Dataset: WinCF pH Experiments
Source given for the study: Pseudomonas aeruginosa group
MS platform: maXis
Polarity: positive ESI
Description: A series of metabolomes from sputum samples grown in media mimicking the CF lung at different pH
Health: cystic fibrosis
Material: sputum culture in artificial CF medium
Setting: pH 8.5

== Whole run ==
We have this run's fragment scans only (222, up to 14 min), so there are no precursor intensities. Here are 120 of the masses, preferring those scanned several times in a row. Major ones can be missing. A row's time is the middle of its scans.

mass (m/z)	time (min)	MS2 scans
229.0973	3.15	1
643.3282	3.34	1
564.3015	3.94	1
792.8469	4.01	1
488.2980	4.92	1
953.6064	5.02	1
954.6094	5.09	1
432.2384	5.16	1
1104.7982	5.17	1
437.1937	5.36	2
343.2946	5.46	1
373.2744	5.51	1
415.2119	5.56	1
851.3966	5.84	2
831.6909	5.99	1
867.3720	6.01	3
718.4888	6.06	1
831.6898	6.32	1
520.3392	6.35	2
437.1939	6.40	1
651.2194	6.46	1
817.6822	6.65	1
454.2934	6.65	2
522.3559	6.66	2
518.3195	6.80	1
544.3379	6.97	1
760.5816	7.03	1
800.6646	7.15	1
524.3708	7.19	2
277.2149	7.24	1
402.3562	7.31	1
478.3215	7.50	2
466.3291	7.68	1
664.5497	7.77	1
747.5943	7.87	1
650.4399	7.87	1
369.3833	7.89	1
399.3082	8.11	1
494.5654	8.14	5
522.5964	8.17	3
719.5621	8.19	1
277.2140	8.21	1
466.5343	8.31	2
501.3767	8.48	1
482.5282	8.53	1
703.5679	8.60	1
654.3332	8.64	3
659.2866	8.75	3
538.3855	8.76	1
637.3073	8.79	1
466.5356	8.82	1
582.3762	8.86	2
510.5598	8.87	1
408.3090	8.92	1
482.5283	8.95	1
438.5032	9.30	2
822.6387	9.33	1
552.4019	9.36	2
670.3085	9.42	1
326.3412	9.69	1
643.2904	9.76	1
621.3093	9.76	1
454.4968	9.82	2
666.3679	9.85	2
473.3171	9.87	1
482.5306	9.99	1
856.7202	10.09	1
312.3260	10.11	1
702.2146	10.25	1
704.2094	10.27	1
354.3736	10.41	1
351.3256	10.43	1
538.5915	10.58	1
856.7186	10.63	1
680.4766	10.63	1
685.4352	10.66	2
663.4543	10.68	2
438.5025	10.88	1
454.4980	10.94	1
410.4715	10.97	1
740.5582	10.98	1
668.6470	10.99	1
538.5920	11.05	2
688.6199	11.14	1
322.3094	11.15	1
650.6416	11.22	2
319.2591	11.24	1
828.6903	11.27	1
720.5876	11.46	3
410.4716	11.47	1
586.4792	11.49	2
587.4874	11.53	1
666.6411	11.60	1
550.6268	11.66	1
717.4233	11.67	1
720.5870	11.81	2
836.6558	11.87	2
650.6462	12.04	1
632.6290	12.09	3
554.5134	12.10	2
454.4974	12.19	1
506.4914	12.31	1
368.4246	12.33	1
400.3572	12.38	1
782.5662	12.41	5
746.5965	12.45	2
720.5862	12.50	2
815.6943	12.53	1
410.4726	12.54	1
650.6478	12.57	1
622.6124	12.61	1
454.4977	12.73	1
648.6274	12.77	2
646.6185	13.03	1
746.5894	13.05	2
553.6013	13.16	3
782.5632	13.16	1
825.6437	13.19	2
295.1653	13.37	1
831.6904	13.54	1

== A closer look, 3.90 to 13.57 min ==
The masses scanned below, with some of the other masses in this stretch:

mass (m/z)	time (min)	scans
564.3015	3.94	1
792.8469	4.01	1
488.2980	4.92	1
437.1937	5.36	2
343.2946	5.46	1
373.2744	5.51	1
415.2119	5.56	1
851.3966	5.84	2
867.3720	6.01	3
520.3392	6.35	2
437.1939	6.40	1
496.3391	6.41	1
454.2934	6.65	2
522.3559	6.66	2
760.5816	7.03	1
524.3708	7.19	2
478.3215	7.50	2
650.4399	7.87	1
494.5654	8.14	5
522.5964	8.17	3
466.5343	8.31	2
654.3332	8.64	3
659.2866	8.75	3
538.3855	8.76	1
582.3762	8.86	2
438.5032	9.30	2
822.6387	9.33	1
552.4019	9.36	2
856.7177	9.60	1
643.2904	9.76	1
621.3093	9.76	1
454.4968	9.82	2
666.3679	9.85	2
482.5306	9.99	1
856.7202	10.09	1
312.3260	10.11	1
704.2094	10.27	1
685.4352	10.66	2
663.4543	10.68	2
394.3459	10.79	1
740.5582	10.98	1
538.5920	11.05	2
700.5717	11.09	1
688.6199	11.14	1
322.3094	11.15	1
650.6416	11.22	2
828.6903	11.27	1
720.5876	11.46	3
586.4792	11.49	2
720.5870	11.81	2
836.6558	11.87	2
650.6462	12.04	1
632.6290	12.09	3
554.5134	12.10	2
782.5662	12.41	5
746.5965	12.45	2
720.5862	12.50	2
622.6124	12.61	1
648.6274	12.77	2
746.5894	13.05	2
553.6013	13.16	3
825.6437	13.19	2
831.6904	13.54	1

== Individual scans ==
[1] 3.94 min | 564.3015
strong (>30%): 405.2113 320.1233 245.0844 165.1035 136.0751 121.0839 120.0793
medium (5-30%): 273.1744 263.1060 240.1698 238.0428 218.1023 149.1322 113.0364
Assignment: Low-mass fragments fit 149.1322 C11H17+. No confident formula. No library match.

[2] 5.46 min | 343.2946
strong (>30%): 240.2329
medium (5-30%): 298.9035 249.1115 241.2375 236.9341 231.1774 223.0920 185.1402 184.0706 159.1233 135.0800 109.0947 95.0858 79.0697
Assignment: The ion is C19H39N2O3+. Estimated probability 0.92.
Peaks:
m/z 95.0858 C7H11+
m/z 135.0800 C9H11O+
m/z 240.2329 C15H30NO+

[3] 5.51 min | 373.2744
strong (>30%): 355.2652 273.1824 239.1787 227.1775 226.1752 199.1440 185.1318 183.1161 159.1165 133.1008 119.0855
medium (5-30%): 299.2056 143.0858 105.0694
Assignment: The ion is C24H37O3+.

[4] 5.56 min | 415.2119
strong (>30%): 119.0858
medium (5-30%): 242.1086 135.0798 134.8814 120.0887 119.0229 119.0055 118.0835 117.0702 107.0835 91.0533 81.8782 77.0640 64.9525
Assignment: The ion is C24H31O6+. Estimated probability 0.96.
Peaks:
m/z 91.0533 C7H7+
m/z 117.0702 C9H9+
m/z 119.0858 C9H11+
m/z 135.0798 C9H11O+

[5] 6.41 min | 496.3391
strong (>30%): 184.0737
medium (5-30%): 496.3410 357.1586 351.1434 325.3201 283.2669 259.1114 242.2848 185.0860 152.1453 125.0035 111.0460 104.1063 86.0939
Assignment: [M+H]+ of LPC 16:0, C24H50NO7P (rule-based lipid annotation). The spectrum gives chain length, not branching or attachment site.
Peaks:
m/z 104.1063 C5H14NO+
m/z 242.2848 C16H36N+
m/z 496.3410 C24H51NO7P+ (precursor)

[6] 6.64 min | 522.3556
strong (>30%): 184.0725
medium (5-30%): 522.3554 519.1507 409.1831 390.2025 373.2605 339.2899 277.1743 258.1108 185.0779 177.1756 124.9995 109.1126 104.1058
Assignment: Fragments are those of a lysophosphatidylcholine. Mass fits LPC 18:1, C26H52NO7P, as [M+H]+. Double-bond position and branching are not determined.
Peaks:
m/z 104.1058 C5H14NO+
m/z 124.9995 C2H6O4P+
m/z 339.2899 C21H39O3+
m/z 522.3554 C26H53NO7P+ (precursor)

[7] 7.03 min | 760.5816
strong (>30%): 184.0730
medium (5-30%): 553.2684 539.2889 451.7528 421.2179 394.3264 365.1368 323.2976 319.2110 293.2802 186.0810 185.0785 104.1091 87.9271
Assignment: Level 3: PC 34:1 | C42H82NO8P | [M+H]+.

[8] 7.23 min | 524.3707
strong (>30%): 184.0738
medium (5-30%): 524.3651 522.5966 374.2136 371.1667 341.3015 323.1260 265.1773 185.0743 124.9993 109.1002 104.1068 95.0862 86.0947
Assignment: [M+H]+ of LPC 18:0, C26H54NO7P (rule-based lipid annotation). Branching and the place of the chain on the backbone are not determined.
Peaks:
m/z 95.0862 C7H11+
m/z 104.1068 C5H14NO+
m/z 109.1002 C8H13+
m/z 124.9993 C2H6O4P+
m/z 524.3651 C26H55NO7P+ (precursor)

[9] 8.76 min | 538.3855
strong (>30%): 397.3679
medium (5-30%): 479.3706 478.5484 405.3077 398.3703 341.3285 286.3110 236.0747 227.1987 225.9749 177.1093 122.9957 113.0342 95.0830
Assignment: Level 3: LPE 22:0 | C27H56NO7P | [M+H]+. The spectrum gives chain length, not branching or attachment site.
Peaks:
m/z 286.3110 C18H40NO+
m/z 397.3679 C25H49O3+

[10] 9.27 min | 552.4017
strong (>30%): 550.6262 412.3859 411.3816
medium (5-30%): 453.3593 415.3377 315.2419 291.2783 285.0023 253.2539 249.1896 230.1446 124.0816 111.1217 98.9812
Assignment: Fragments are those of a lysophosphatidylethanolamine. Mass fits LPE 23:0, C28H58NO7P, as [M+H]+.
Peaks:
m/z 253.2539 C17H33O+
m/z 411.3816 C26H51O3+

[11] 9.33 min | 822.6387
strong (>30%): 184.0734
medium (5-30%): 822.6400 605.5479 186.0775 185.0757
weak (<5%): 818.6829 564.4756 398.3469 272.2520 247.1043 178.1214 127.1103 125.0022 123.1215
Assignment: Lipid: PC O-40:5 (C48H88NO7P, [M+H]+). Only the total of carbons and double bonds is known.
Peaks:
m/z 605.5479 C39H73O4+
m/z 822.6400 C48H89NO7P+ (precursor)

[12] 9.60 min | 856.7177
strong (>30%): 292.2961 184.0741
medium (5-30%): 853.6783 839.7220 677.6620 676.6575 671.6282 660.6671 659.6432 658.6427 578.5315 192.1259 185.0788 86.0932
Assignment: [M+H]+ of PC O-42:2, C50H98NO7P (rule-based lipid annotation). Sum composition; the individual chains are not resolved.
Peaks:
m/z 659.6432 C41H88O3P+
m/z 660.6671 C44H86NO2+
m/z 676.6575 C44H86NO3+
m/z 677.6620 C48H85O+

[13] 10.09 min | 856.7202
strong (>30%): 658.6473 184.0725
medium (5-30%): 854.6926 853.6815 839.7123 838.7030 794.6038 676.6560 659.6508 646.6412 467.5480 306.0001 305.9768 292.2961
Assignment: [M+H]+ of PC O-42:2, C50H98NO7P (rule-based lipid annotation). Sum composition; the individual chains are not resolved.
Peaks:
m/z 658.6473 C44H84NO2+
m/z 659.6508 C48H83+
m/z 676.6560 C44H86NO3+
m/z 838.7030 C50H97NO6P+ (H2O lost)

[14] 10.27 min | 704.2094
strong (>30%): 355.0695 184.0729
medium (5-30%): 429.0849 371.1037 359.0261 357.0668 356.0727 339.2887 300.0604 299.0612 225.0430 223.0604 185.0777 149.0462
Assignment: Reads as siloxane background ion. Estimated probability 0.95.

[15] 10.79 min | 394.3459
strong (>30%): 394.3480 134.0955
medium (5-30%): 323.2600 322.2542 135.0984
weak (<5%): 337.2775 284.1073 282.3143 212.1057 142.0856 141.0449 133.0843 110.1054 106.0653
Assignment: Likely formula C28H43N ([M+H]+, ion C28H44N+). Estimated probability 0.96.
Peaks:
m/z 106.0653 C7H8N+
m/z 134.0955 C9H12N+
m/z 322.2542 C23H32N+ (C5H12 lost)
m/z 323.2600 C23H33N+•
m/z 394.3480 C28H44N+ (precursor)

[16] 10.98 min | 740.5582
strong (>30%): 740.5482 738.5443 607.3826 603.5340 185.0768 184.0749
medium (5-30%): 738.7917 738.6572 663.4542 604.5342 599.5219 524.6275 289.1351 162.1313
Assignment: ether phosphatidylcholine; PC O-34:4; C42H78NO7P; [M+H]+.
Peaks:
m/z 603.5340 C39H71O4+

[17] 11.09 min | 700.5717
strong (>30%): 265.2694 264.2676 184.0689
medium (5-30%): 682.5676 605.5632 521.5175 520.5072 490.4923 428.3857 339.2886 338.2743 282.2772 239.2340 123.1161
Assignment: Fragments are those of a hexosylceramide. Mass fits HexCer 18:1;O2/16:0, C40H77NO8, as [M+H]+.
Peaks:
m/z 123.1161 C9H15+
m/z 264.2676 C18H34N+
m/z 282.2772 C18H36NO+
m/z 339.2886 C21H39O3+
m/z 520.5072 C34H66NO2+

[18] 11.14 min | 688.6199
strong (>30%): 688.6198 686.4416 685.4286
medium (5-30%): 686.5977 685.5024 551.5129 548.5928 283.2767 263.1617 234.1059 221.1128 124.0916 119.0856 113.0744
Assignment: The ion is C42H83NNaO4+. Another ion of the same compound would help confirm this. Much of the strong signal is not assigned to this ion.

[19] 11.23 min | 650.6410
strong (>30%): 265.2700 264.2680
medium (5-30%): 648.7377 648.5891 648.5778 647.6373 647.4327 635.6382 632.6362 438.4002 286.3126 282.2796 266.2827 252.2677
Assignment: Lipid: Cer 18:1;O2/24:0 (C42H83NO3, [M+H]+). Double-bond positions are not determined.
Peaks:
m/z 252.2677 C17H34N+
m/z 264.2680 C18H34N+
m/z 266.2827 C18H36N+
m/z 282.2796 C18H36NO+
m/z 632.6362 C42H82NO2+ (H2O lost)

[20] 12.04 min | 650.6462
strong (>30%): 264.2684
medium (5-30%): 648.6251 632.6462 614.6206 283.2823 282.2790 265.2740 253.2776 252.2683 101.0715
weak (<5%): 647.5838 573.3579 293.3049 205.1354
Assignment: ceramide; Cer 18:1;O2/24:0; C42H83NO3; [M+H]+. Double-bond positions are not determined.
Peaks:
m/z 252.2683 C17H34N+
m/z 264.2684 C18H34N+
m/z 282.2790 C18H36NO+
m/z 614.6206 C42H80NO+ (2 H2O lost)

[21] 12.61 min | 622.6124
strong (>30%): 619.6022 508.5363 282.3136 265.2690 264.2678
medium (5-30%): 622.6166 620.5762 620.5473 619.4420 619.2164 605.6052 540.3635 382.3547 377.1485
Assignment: [M+H]+ of Cer 18:1;O2/22:0, C40H79NO3 (rule-based lipid annotation).
Peaks:
m/z 264.2678 C18H34N+
m/z 282.3136 C19H40N+
m/z 622.6166 C40H80NO3+ (precursor)

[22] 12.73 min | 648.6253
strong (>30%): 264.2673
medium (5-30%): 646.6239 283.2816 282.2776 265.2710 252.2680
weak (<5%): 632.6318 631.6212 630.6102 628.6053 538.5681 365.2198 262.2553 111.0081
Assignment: Cer 18:1;O2/24:1, C42H81NO3, [M+H]+; ceramide by its class-specific fragments.
Peaks:
m/z 252.2680 C17H34N+
m/z 264.2673 C18H34N+
m/z 282.2776 C18H36NO+

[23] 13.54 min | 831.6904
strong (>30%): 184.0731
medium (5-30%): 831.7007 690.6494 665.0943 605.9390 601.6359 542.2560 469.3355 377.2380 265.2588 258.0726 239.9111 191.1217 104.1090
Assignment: Tentative composition C47H96N2O7P+. A better scan would help confirm this.

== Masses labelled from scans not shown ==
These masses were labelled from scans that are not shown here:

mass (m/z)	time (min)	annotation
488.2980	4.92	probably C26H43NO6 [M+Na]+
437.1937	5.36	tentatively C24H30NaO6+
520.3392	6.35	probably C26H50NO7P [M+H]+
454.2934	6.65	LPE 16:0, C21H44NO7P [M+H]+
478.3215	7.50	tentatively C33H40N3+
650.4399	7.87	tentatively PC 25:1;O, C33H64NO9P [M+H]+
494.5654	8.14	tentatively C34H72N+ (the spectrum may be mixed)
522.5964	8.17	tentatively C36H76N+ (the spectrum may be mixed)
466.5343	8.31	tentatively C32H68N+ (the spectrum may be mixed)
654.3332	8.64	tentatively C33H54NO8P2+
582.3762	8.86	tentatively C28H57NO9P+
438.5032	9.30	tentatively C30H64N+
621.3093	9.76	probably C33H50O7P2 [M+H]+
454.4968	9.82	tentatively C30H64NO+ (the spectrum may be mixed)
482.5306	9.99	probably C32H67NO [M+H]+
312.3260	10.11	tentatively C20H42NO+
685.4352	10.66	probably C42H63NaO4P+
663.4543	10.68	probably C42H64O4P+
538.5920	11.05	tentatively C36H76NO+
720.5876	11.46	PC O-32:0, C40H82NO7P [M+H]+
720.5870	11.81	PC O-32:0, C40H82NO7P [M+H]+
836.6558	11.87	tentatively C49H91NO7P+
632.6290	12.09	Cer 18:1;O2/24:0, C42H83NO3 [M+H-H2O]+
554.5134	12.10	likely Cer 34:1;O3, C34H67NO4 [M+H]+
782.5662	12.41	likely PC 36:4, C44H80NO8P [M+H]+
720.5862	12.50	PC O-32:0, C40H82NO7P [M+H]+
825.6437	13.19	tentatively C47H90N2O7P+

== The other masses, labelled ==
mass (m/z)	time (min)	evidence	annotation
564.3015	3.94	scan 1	unknown
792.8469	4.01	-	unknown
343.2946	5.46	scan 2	C19H39N2O3+
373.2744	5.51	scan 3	probably C24H37O3+
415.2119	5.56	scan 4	C24H31O6+
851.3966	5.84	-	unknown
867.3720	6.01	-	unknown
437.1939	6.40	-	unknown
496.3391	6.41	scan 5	LPC 16:0, C24H50NO7P [M+H]+
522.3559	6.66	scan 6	LPC 18:1, C26H52NO7P [M+H]+
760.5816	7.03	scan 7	PC 34:1, C42H82NO8P [M+H]+
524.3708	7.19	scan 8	LPC 18:0, C26H54NO7P [M+H]+
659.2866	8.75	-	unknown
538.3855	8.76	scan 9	LPE 22:0, C27H56NO7P [M+H]+
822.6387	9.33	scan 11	PC O-40:5, C48H88NO7P [M+H]+
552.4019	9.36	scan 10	LPE 23:0, C28H58NO7P [M+H]+
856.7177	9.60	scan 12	PC O-42:2, C50H98NO7P [M+H]+
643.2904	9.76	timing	probably [M+Na]+ of the molecule that gives 621.3093 (C33H50O7P2)
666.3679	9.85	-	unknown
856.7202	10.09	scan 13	PC O-42:2, C50H98NO7P [M+H]+
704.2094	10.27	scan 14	probably a siloxane background ion
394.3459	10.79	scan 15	probably C28H43N [M+H]+
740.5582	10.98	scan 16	PC O-34:4, C42H78NO7P [M+H]+
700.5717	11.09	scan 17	HexCer 18:1;O2/16:0, C40H77NO8 [M+H]+
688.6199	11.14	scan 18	probably C42H83NNaO4+ (the spectrum may be mixed)
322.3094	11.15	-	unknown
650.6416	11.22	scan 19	Cer 18:1;O2/24:0, C42H83NO3 [M+H]+
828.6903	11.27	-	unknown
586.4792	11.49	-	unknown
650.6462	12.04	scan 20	Cer 18:1;O2/24:0, C42H83NO3 [M+H]+
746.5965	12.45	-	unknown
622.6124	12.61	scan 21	Cer 18:1;O2/22:0, C40H79NO3 [M+H]+
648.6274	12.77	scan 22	Cer 18:1;O2/24:1, C42H81NO3 [M+H]+
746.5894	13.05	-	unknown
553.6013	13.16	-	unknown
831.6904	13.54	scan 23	tentatively C47H96N2O7P+

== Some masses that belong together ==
- At 9.76 min, 2 masses probably come from one molecule, C33H50O7P2: 621.3093 [M+H]+ and 643.2904 [M+Na]+.